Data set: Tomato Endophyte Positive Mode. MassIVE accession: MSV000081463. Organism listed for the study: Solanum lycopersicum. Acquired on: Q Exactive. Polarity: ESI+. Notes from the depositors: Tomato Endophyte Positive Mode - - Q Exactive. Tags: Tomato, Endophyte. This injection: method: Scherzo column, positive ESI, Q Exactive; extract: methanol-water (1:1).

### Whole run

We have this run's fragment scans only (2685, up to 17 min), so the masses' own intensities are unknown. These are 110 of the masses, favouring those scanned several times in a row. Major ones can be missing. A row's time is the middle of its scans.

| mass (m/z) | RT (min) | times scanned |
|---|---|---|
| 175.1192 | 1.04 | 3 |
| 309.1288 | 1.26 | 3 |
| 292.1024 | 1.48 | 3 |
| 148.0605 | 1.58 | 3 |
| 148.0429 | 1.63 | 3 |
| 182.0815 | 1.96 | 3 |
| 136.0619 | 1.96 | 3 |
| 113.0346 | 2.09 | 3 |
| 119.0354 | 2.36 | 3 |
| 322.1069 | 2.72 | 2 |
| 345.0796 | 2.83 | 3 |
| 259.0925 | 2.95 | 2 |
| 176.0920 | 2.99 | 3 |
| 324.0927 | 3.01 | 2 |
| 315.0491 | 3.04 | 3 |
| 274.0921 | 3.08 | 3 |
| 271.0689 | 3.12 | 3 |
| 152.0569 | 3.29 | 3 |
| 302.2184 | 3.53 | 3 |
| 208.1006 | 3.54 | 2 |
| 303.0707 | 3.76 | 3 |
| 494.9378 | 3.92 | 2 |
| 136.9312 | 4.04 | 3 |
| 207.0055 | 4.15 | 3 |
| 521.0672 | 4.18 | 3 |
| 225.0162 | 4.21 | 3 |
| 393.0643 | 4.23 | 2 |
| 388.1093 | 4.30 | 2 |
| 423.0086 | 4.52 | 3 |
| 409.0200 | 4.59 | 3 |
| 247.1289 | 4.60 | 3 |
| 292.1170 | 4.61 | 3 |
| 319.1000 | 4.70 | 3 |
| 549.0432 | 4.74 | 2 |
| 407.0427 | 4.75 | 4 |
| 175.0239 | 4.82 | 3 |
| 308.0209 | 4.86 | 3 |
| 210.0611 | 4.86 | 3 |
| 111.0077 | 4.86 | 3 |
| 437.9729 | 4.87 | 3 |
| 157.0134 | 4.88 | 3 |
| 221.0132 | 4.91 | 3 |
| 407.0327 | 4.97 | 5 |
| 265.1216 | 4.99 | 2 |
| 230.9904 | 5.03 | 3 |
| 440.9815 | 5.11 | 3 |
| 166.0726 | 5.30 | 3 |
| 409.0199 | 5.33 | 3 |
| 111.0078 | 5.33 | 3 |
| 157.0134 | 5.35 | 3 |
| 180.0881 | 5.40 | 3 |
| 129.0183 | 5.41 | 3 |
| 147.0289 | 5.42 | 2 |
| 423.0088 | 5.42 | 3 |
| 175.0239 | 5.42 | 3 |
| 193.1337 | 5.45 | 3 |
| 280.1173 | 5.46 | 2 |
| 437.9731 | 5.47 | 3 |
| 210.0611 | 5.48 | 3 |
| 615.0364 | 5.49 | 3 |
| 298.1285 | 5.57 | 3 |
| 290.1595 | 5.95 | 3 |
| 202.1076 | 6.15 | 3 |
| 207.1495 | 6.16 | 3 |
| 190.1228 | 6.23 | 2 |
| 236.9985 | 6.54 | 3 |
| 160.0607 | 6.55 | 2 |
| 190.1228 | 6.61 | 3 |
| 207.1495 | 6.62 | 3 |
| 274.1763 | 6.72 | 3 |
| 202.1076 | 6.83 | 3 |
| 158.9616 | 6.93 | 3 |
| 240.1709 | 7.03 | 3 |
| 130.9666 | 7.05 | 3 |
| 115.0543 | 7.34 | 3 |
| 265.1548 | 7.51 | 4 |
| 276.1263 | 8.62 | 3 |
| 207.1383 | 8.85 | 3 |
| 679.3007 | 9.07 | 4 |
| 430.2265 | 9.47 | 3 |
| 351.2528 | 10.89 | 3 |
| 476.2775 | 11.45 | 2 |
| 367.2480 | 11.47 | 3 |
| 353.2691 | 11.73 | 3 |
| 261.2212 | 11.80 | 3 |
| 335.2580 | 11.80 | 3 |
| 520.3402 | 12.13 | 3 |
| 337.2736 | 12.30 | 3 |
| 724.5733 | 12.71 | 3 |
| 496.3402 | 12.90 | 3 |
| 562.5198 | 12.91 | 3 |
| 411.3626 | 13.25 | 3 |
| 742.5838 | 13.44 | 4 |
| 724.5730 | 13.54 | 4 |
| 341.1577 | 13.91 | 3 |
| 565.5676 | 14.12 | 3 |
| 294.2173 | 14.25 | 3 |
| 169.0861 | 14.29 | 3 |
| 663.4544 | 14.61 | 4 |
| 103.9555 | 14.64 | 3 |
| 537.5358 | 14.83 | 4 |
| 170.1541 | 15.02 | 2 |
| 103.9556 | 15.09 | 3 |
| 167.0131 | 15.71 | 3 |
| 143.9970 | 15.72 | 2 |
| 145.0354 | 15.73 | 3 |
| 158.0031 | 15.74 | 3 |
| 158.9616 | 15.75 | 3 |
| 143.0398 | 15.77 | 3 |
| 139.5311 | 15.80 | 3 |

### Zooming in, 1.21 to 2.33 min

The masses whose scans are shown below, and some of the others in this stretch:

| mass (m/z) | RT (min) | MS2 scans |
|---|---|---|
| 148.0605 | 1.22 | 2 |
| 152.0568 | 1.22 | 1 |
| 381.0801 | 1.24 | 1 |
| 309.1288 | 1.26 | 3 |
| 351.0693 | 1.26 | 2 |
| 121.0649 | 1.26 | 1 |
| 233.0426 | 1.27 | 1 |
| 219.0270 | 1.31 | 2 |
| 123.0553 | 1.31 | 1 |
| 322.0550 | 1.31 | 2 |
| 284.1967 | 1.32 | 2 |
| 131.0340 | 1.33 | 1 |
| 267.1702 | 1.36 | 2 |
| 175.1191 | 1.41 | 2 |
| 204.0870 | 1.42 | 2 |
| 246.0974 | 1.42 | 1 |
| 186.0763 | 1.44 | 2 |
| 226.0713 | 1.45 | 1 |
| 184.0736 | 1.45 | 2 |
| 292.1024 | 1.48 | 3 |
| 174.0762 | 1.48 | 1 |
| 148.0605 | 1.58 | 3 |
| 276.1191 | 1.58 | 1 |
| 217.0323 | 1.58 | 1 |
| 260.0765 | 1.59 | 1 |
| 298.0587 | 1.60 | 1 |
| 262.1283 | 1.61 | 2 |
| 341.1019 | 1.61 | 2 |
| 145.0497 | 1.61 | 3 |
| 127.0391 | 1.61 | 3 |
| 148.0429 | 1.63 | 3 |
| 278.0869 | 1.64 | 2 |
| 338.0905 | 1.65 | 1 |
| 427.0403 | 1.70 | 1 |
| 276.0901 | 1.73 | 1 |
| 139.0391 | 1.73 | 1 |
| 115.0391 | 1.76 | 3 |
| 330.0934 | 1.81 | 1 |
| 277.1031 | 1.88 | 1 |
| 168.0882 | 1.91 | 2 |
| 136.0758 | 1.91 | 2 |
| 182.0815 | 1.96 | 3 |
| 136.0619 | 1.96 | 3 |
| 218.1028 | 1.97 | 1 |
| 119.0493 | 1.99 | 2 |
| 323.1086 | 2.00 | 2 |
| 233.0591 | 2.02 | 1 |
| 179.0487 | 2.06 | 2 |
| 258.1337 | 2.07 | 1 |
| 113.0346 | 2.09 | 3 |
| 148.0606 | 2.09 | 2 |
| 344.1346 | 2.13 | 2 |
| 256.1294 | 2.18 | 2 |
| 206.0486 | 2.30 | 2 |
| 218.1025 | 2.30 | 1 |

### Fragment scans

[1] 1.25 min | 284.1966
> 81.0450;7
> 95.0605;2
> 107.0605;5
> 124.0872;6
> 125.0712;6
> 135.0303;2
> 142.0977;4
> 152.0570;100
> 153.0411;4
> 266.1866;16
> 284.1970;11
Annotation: The ion is C14H26N3O3+. A better scan would help confirm this.

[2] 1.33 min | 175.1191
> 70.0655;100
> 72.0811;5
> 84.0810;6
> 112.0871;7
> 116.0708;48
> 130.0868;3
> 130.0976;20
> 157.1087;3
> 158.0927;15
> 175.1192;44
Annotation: [M+H]+ of C6H14N4O2, probably Arginine, NC(N)=NCCCC(N)C(=O)O. (p = 0.84). Likely class: Carboxylic acids and derivatives.
Annotated peaks: 70.0655 C4H8N+; 72.0811 C4H10N+; 84.0810 C5H10N+ (CH5N3O2 lost); 112.0871 C5H10N3+ (CH5NO2 lost); 116.0708 C5H10NO2+ (piece *CCCC(N)C(=O)O); 130.0976 C5H12N3O+ (CH3NO lost); 158.0927 C6H12N3O2+ (NH3 lost); 175.1192 precursor
Structure candidates for C6H14N4O2 [M+H]+, most likely first: 0.84 Arginine, NC(N)=NCCCC(N)C(=O)O; 0.16 none of these

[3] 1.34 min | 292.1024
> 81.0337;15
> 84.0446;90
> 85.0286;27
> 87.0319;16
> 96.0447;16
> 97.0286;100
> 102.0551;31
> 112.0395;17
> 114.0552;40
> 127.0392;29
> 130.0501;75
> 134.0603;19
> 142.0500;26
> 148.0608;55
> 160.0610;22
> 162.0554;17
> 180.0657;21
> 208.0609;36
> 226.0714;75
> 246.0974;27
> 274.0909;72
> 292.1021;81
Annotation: The ion is C11H18NO8+. (p = 1.00). Likely class: Carboxylic acids and derivatives.
Annotated peaks: 81.0337 C5H5O+; 84.0446 C4H6NO+; 85.0286 C4H5O2+; 96.0447 C5H6NO+; 97.0286 C5H5O2+; 102.0551 C4H8NO2+; 112.0395 C5H6NO2+; 114.0552 C5H8NO2+; 127.0392 C6H7O3+; 130.0501 C5H8NO3+; 134.0603 C8H8NO+; 142.0500 C6H8NO3+; 148.0608 C5H10NO4+; 160.0610 C6H10NO4+; 162.0554 C9H8NO2+; 180.0657 C9H10NO3+; 208.0609 C10H10NO4+; 226.0714 C10H12NO5+; 246.0974 C10H16NO6+ (CH2O2 lost); 292.1021 precursor

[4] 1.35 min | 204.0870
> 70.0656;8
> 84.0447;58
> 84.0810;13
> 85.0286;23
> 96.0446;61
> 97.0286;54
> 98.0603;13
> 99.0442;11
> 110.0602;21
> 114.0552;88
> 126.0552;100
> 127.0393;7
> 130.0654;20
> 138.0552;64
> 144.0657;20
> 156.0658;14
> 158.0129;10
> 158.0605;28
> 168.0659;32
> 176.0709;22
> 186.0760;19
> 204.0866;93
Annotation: The ion is C8H14NO5+. (p = 1.00). Likely class: Organooxygen compounds.
Annotated peaks: 70.0656 C4H8N+; 84.0447 C4H6NO+; 84.0810 C5H10N+; 85.0286 C4H5O2+; 96.0446 C5H6NO+; 97.0286 C5H5O2+; 98.0603 C5H8NO+; 99.0442 C5H7O2+; 110.0602 C6H8NO+ (C2H6O4 lost); 114.0552 C5H8NO2+ (C3H6O3 lost); 126.0552 C6H8NO2+ (C2H6O3 lost); 127.0393 C6H7O3+ (C2H7NO2 lost); 138.0552 C7H8NO2+; 144.0657 C6H10NO3+ (C2H4O2 lost); 156.0658 C7H10NO3+ (CH4O2 lost); 168.0659 C8H10NO3+ (2 H2O lost); 186.0760 C8H12NO4+ (H2O lost); 204.0866 precursor
Structure candidates, most likely first: 0.20 CC1=NC2C(O1)OC(CO)C(O)C2O as [M+H]+; 0.05 N-acetylglucosamine, CC(=O)NC1C(O)OC(CO)C(O)C1O as [M+H-H2O]+; 0.75 none of these

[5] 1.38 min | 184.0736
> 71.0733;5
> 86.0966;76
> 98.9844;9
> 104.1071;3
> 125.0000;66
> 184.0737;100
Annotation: C5H15NO4P, seen as [M]+. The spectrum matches Phosphocholine, C[N+](C)(C)CCOP(=O)(O)O (MSI level 2).
Annotated peaks: 86.0966 C5H12N+ (H3PO4 lost); 98.9844 H4O4P+ (C5H11N lost); 104.1071 C5H14NO+ choline; 125.0000 C2H6O4P+ (C3H9N lost); 184.0737 precursor

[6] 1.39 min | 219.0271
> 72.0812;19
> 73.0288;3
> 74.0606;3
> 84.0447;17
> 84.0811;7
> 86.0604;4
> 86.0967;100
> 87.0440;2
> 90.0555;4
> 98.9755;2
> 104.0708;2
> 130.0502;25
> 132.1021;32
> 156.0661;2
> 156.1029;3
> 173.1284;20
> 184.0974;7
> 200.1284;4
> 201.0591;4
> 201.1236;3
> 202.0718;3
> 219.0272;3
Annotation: Low-mass fragments fit 130.0502 C5H8NO3+, 84.0447 C4H6NO+. Often a marker: 84.0447 (glutamate or glutamine fragment); isomers are possible.

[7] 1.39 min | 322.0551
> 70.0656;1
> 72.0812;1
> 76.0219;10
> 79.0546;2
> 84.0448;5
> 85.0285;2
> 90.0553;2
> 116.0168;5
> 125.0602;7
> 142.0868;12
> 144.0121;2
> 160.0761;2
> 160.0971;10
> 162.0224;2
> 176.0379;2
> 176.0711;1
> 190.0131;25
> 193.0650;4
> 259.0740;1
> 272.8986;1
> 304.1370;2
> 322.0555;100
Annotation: Tentatively Guanosine, Nc1nc2c(ncn2C2OC(CO)C(O)C2O)c(=O)[nH]1 or a related isomer (C10H13N5O5, [M+K]+). Another ion of the same compound would help confirm this. (p = 0.67).
Annotated peaks: 70.0656 C4H8N+; 72.0812 C4H10N+; 79.0546 C6H7+; 84.0448 C4H6NO+; 85.0285 C4H5O2+; 90.0553 C3H8NO2+; 125.0602 C7H9O2+; 142.0868 C7H12NO2+; 190.0131 C5H5KN5O+; 322.0555 precursor

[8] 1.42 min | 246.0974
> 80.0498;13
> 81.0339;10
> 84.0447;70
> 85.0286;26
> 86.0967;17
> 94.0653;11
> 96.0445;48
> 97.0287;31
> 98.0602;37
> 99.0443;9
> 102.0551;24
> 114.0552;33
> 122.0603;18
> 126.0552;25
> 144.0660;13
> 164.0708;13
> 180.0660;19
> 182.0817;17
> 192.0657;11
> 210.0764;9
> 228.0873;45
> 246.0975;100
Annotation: The ion is C10H16NO6+. (p = 0.99).
Annotated peaks: 80.0498 C5H6N+; 81.0339 C5H5O+; 84.0447 C4H6NO+; 85.0286 C4H5O2+; 86.0967 C5H12N+; 94.0653 C6H8N+; 96.0445 C5H6NO+; 97.0287 C5H5O2+; 98.0602 C5H8NO+; 99.0443 C5H7O2+; 102.0551 C4H8NO2+; 114.0552 C5H8NO2+; 122.0603 C7H8NO+; 126.0552 C6H8NO2+; 144.0660 C6H10NO3+; 164.0708 C9H10NO2+; 180.0660 C9H10NO3+; 182.0817 C9H12NO3+ (CH2O2 + H2O lost); 192.0657 C10H10NO3+ (3 H2O lost); 210.0764 C10H12NO4+ (2 H2O lost); 228.0873 C10H14NO5+ (H2O lost); 246.0975 precursor

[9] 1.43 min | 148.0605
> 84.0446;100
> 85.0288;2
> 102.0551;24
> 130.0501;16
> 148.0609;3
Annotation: glutamic acid, NC(CCC(=O)O)C(=O)O; C5H9NO4, [M+H]+. No standard was run. (p = 0.94). Likely class: Carboxylic acids and derivatives.
Annotated peaks: 84.0446 C4H6NO+ (CH2O2 + H2O lost); 102.0551 C4H8NO2+ (CH2O2 lost); 130.0501 C5H8NO3+ (H2O lost); 148.0609 precursor
Structure candidates for C5H9NO4 [M+H]+, most likely first: 0.94 glutamic acid, NC(CCC(=O)O)C(=O)O; 0.06 none of these

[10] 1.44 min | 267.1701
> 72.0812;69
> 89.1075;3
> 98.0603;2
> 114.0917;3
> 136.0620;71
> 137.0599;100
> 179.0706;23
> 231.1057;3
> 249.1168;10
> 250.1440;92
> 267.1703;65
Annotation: Tentatively COc1cc(CCC(=O)NCCCCN)ccc1O or a related isomer (C14H22N2O3, [M+H]+). (p = 0.53). Likely class: Phenols.
Annotated peaks: 72.0812 C4H10N+; 137.0599 C8H9O2+; 179.0706 C10H11O3+ (C4H12N2 lost); 250.1440 C14H20NO3+ (NH3 lost); 267.1703 precursor
Structure candidates for C14H22N2O3 [M+H]+, most likely first: 0.44 COc1cc(CCC(=O)NCCCCN)ccc1O; 0.56 none of these

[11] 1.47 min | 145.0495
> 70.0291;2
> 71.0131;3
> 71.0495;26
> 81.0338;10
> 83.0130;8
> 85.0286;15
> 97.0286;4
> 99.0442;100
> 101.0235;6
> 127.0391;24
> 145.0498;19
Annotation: The ion is C6H9O4+. (p = 1.00).
Annotated peaks: 71.0495 C4H7O+ (C2H2O3 lost); 81.0338 C5H5O+ (CH2O2 + H2O lost); 83.0130 C4H3O2+ (C2H6O2 lost); 85.0286 C4H5O2+ (C2H4O2 lost); 97.0286 C5H5O2+ (CH4O2 lost); 99.0442 C5H7O2+ (CH2O2 lost); 101.0235 C4H5O3+ (C2H4O lost); 127.0391 C6H7O3+ (H2O lost); 145.0498 precursor

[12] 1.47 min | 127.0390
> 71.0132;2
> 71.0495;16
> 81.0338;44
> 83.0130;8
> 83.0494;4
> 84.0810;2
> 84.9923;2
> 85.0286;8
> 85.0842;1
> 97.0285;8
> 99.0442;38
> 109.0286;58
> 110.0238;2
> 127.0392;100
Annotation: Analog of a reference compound (Cc1cc(O)c(C)o1); mass difference +13.9793, +O -H2. So [M+H]+ of C6H6O3. Probably CH2 oxidized to a carbonyl; the site is not known. Treat the relationship as a lead only.
Annotated peaks: 71.0132 C3H3O2+ (C3H4O lost); 71.0495 C4H7O+ (C2O2 lost); 81.0338 C5H5O+ (CH2O2 lost); 83.0130 C4H3O2+ (C2H4O lost); 84.9923 C3HO3+ (C3H6 lost); 85.0286 C4H5O2+ (C2H2O lost); 99.0442 C5H7O2+ (CO lost); 109.0286 C6H5O2+ (H2O lost); 127.0392 precursor

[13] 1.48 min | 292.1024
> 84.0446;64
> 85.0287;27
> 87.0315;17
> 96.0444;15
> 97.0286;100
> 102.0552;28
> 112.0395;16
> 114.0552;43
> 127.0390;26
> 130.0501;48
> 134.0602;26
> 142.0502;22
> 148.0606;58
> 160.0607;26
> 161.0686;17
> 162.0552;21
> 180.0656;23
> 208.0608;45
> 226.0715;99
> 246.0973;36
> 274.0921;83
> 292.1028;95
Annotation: The ion is C11H18NO8+. (p = 1.00). Likely class: Carboxylic acids and derivatives.
Annotated peaks: 84.0446 C4H6NO+; 85.0287 C4H5O2+; 96.0444 C5H6NO+; 97.0286 C5H5O2+; 102.0552 C4H8NO2+; 112.0395 C5H6NO2+; 114.0552 C5H8NO2+; 127.0390 C6H7O3+; 130.0501 C5H8NO3+; 134.0602 C8H8NO+; 142.0502 C6H8NO3+; 148.0606 C5H10NO4+; 160.0607 C6H10NO4+; 162.0552 C9H8NO2+; 180.0656 C9H10NO3+; 208.0608 C10H10NO4+; 226.0715 C10H12NO5+; 246.0973 C10H16NO6+ (CH2O2 lost); 274.0921 C11H16NO7+ (H2O lost); 292.1028 precursor

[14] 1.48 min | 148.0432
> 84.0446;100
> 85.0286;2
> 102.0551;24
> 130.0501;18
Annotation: The ion is C5H10NO2S+. (p = 1.00).
Annotated peaks: 84.0446 C4H6NO+ (CH4OS lost); 102.0551 C4H8NO2+ (CH2S lost)

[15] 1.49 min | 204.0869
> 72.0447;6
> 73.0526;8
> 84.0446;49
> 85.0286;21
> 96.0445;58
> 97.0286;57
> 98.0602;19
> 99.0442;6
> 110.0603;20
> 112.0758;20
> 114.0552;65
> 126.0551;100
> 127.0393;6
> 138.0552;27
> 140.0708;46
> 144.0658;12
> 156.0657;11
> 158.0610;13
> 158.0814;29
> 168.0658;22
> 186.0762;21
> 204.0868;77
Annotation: Level 3: related to the [M+H-H2O]+ ion of Glucosamine, NC1C(O)OC(CO)C(O)C1O, with +C2H2O (+42.0106 Da). That gives C8H14NO5+. The formula is firmer than the structure.
Annotated peaks: 72.0447 C3H6NO+; 84.0446 C4H6NO+; 85.0286 C4H5O2+; 96.0445 C5H6NO+; 97.0286 C5H5O2+; 98.0602 C5H8NO+; 99.0442 C5H7O2+; 110.0603 C6H8NO+ (C2H6O4 lost); 112.0758 C6H10NO+ (C2H4O4 lost); 114.0552 C5H8NO2+ (C3H6O3 lost); 126.0551 C6H8NO2+ (C2H6O3 lost); 127.0393 C6H7O3+ (C2H7NO2 lost); 138.0552 C7H8NO2+; 140.0708 C7H10NO2+ (CH2O2 + H2O lost); 144.0658 C6H10NO3+ (C2H4O2 lost); 156.0657 C7H10NO3+ (CH4O2 lost); 158.0814 C7H12NO3+ (CH2O2 lost); 168.0658 C8H10NO3+ (2 H2O lost); 186.0762 C8H12NO4+ (H2O lost); 204.0868 precursor

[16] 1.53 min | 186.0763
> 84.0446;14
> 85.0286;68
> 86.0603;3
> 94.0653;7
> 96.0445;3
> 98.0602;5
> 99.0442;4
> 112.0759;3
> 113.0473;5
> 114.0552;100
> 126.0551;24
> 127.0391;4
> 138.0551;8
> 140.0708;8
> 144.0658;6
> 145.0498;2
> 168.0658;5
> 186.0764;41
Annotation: The ion is C8H12NO4+. (p = 0.99).
Annotated peaks: 84.0446 C4H6NO+; 85.0286 C4H5O2+; 94.0653 C6H8N+ (C2H4O4 lost); 98.0602 C5H8NO+ (C3H4O3 lost); 114.0552 C5H8NO2+ (C3H4O2 lost); 126.0551 C6H8NO2+ (C2H4O2 lost); 127.0391 C6H7O3+ (C2H5NO lost); 138.0551 C7H8NO2+ (CH4O2 lost); 140.0708 C7H10NO2+ (CH2O2 lost); 144.0658 C6H10NO3+ (C2H2O lost); 168.0658 C8H10NO3+ (H2O lost); 186.0764 precursor

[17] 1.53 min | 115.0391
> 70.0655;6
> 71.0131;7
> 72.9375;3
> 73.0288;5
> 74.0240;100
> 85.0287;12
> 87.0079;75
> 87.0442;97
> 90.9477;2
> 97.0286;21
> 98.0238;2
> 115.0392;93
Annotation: C5H7O3+; most likely C5H6O3 as [M+H]+. No structure assigned. (p = 0.86).
Annotated peaks: 71.0131 C3H3O2+ (C2H4O lost); 73.0288 C3H5O2+ (C2H2O lost); 85.0287 C4H5O2+ (CH2O lost); 87.0079 C3H3O3+ (C2H4 lost); 87.0442 C4H7O2+ (CO lost); 97.0286 C5H5O2+ (H2O lost); 115.0392 precursor
Structure candidates for C5H6O3 [M+H]+, most likely first: 0.13 2,3-dihydro-1,4-dioxepin-5-one, O=C1C=COCCO1; 0.03 2H-pyran-4,5-diol, OC1=CCOC=C1O; 0.84 none of these

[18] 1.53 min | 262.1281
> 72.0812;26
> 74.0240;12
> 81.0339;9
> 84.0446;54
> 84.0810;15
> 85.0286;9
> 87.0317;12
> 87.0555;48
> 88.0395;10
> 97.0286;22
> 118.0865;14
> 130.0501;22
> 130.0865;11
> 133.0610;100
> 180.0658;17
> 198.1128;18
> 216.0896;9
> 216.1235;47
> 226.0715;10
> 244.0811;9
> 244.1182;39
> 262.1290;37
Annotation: C11H20NO6+; most likely C11H19NO6 as [M+H]+. No structure assigned. A better scan would help confirm this. (p = 0.76).
Annotated peaks: 72.0812 C4H10N+; 74.0240 C2H4NO2+; 81.0339 C5H5O+; 84.0446 C4H6NO+; 84.0810 C5H10N+; 85.0286 C4H5O2+; 88.0395 C3H6NO2+; 97.0286 C5H5O2+; 118.0865 C5H12NO2+; 130.0501 C5H8NO3+; 130.0865 C6H12NO2+; 180.0658 C9H10NO3+; 198.1128 C10H16NO3+ (CH2O2 + H2O lost); 216.1235 C10H18NO4+ (CH2O2 lost); 244.1182 C11H18NO5+ (H2O lost); 262.1290 precursor

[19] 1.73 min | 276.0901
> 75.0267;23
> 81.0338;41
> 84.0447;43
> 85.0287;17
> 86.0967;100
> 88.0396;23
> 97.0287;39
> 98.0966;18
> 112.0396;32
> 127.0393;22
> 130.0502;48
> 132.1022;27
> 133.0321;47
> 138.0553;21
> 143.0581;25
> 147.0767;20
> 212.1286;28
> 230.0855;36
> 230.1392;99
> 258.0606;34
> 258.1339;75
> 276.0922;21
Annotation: Precursor loses CH2O2 to 230.0855. Low-mass fragments fit 138.0553 C7H8NO2+, 132.1022 C6H14NO2+, 130.0502 C5H8NO3+, 127.0393 C6H7O3+, 112.0396 C5H6NO2+, 98.0966 C6H12N+, 97.0287 C5H5O2+, 88.0396 C3H6NO2+, 86.0967 C5H12N+, 85.0287 C4H5O2+, 84.0447 C4H6NO+, 81.0338 C5H5O+. Often a marker: 86.0967 (leucine or isoleucine immonium), 84.0447 (glutamate or glutamine fragment); isomers are possible.

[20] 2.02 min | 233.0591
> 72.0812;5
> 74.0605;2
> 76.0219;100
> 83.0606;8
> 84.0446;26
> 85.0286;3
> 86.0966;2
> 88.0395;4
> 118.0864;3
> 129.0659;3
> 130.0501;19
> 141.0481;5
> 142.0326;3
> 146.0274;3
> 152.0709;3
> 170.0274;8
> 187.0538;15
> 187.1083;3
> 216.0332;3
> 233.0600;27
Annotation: The ion is C8H13N2O4S+. (p = 1.00). Likely class: Carboxylic acids and derivatives.
Annotated peaks: 72.0812 C4H10N+; 76.0219 C2H6NS+; 83.0606 C4H7N2+; 84.0446 C4H6NO+; 88.0395 C3H6NO2+; 130.0501 C5H8NO3+; 141.0481 C6H9N2S+ (C2H4O4 lost); 170.0274 C7H8NO2S+ (CH5NO2 lost); 187.0538 C7H11N2O2S+ (CH2O2 lost); 233.0600 precursor

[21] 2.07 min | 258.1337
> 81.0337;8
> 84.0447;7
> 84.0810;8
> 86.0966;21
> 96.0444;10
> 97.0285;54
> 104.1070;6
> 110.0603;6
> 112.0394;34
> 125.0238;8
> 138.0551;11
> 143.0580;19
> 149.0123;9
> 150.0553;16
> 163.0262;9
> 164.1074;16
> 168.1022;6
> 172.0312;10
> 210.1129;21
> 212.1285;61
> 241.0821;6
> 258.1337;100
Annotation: The ion is C12H20NO5+. (p = 0.99). Likely class: Carboxylic acids and derivatives.
Annotated peaks: 81.0337 C5H5O+; 84.0447 C4H6NO+; 84.0810 C5H10N+; 86.0966 C5H12N+; 96.0444 C5H6NO+; 97.0285 C5H5O2+; 104.1070 C5H14NO+; 110.0603 C6H8NO+; 112.0394 C5H6NO2+; 125.0238 C6H5O3+; 138.0551 C7H8NO2+; 164.1074 C10H14NO+ (C2H6O4 lost); 168.1022 C9H14NO2+ (C3H6O3 lost); 210.1129 C11H16NO3+ (CH4O2 lost); 212.1285 C11H18NO3+ (CH2O2 lost); 258.1337 precursor

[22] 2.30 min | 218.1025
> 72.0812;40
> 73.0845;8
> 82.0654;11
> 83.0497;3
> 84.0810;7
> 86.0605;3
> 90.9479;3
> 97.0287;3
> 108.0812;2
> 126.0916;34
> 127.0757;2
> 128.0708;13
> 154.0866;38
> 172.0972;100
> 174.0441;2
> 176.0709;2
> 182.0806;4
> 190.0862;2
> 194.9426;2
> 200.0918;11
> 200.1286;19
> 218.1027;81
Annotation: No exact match. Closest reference: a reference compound, CC(NC(C(=O)O)C(C)O)C(=O)O ([M+H]+ 192.0866), shifted by +26.0157 (+C2H2). That gives C9H15NO5 ([M+H]+). The formula is firmer than the structure.
Annotated peaks: 82.0654 C5H8N+; 84.0810 C5H10N+; 108.0812 C7H10N+; 126.0916 C7H12NO+ (C2H4O4 lost); 128.0708 C6H10NO2+ (C3H6O3 lost); 154.0866 C8H12NO2+ (CH2O2 + H2O lost); 172.0972 C8H14NO3+ (CH2O2 lost); 182.0806 C9H12NO3+ (2 H2O lost); 200.0918 C9H14NO4+ (H2O lost); 218.1027 precursor

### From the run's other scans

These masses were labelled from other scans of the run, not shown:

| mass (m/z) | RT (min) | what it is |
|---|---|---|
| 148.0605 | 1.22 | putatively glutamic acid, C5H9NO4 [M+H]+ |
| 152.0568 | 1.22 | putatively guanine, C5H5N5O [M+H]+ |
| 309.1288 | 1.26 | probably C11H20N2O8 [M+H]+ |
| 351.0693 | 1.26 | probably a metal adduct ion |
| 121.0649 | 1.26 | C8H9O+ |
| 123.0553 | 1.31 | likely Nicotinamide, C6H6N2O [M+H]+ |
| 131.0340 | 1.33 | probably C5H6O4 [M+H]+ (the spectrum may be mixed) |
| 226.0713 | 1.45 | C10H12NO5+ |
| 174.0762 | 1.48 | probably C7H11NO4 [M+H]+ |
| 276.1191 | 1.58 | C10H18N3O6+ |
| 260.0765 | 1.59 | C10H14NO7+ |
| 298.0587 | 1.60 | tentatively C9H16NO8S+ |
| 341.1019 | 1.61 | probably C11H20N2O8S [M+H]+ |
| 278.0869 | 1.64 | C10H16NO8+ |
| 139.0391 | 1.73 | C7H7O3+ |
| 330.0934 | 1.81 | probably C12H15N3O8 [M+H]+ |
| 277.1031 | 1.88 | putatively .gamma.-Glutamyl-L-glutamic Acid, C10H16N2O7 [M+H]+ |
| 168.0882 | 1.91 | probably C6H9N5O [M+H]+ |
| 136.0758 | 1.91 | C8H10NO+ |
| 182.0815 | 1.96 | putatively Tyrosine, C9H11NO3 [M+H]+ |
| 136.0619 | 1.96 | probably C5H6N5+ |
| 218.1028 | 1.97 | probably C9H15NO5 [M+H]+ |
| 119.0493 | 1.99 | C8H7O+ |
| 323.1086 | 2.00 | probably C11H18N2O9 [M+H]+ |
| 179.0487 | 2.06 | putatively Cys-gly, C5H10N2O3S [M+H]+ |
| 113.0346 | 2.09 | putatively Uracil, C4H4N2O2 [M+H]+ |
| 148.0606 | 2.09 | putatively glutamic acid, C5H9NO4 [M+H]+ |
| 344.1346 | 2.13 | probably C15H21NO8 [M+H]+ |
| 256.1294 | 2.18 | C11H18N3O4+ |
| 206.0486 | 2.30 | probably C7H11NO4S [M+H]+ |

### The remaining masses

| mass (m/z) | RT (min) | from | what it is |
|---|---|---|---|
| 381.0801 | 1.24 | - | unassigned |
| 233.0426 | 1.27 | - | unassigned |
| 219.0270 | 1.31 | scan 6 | unassigned |
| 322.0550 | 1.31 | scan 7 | tentatively Guanosine or an isomer, C10H13N5O5 [M+K]+ |
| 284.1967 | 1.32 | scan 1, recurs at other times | probably C14H26N3O3+ (perhaps background, or a peak's tail) |
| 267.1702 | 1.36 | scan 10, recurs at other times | tentatively COc1cc(CCC(=O)NCCCCN)ccc1O or an isomer, C14H22N2O3 [M+H]+ (perhaps background, or a peak's tail) |
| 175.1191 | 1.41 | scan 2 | likely Arginine, C6H14N4O2 [M+H]+ |
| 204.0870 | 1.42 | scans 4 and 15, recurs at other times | C8H14NO5+ (perhaps background, or a peak's tail) |
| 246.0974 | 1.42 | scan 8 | C10H16NO6+ |
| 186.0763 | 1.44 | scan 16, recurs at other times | C8H12NO4+ (perhaps background, or a peak's tail) |
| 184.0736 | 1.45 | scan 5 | putatively Phosphocholine, C5H15NO4P [M]+ |
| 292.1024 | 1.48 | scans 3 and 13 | C11H18NO8+ |
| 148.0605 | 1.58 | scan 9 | glutamic acid, C5H9NO4 [M+H]+ |
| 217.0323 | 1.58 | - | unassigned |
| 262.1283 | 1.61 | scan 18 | probably C11H19NO6 [M+H]+ |
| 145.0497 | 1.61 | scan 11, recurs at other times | C6H9O4+ (perhaps background, or a peak's tail) |
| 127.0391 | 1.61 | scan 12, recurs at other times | probably C6H6O3 [M+H]+ (perhaps background, or a peak's tail) |
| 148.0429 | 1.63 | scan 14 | C5H10NO2S+ |
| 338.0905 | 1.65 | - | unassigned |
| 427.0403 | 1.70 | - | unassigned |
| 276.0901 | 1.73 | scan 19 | unassigned |
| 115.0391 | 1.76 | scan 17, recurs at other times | probably C5H6O3 [M+H]+ (perhaps background, or a peak's tail) |
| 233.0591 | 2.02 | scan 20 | C8H13N2O4S+ |
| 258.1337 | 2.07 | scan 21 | C12H20NO5+ |
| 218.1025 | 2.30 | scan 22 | probably C9H15NO5 [M+H]+ |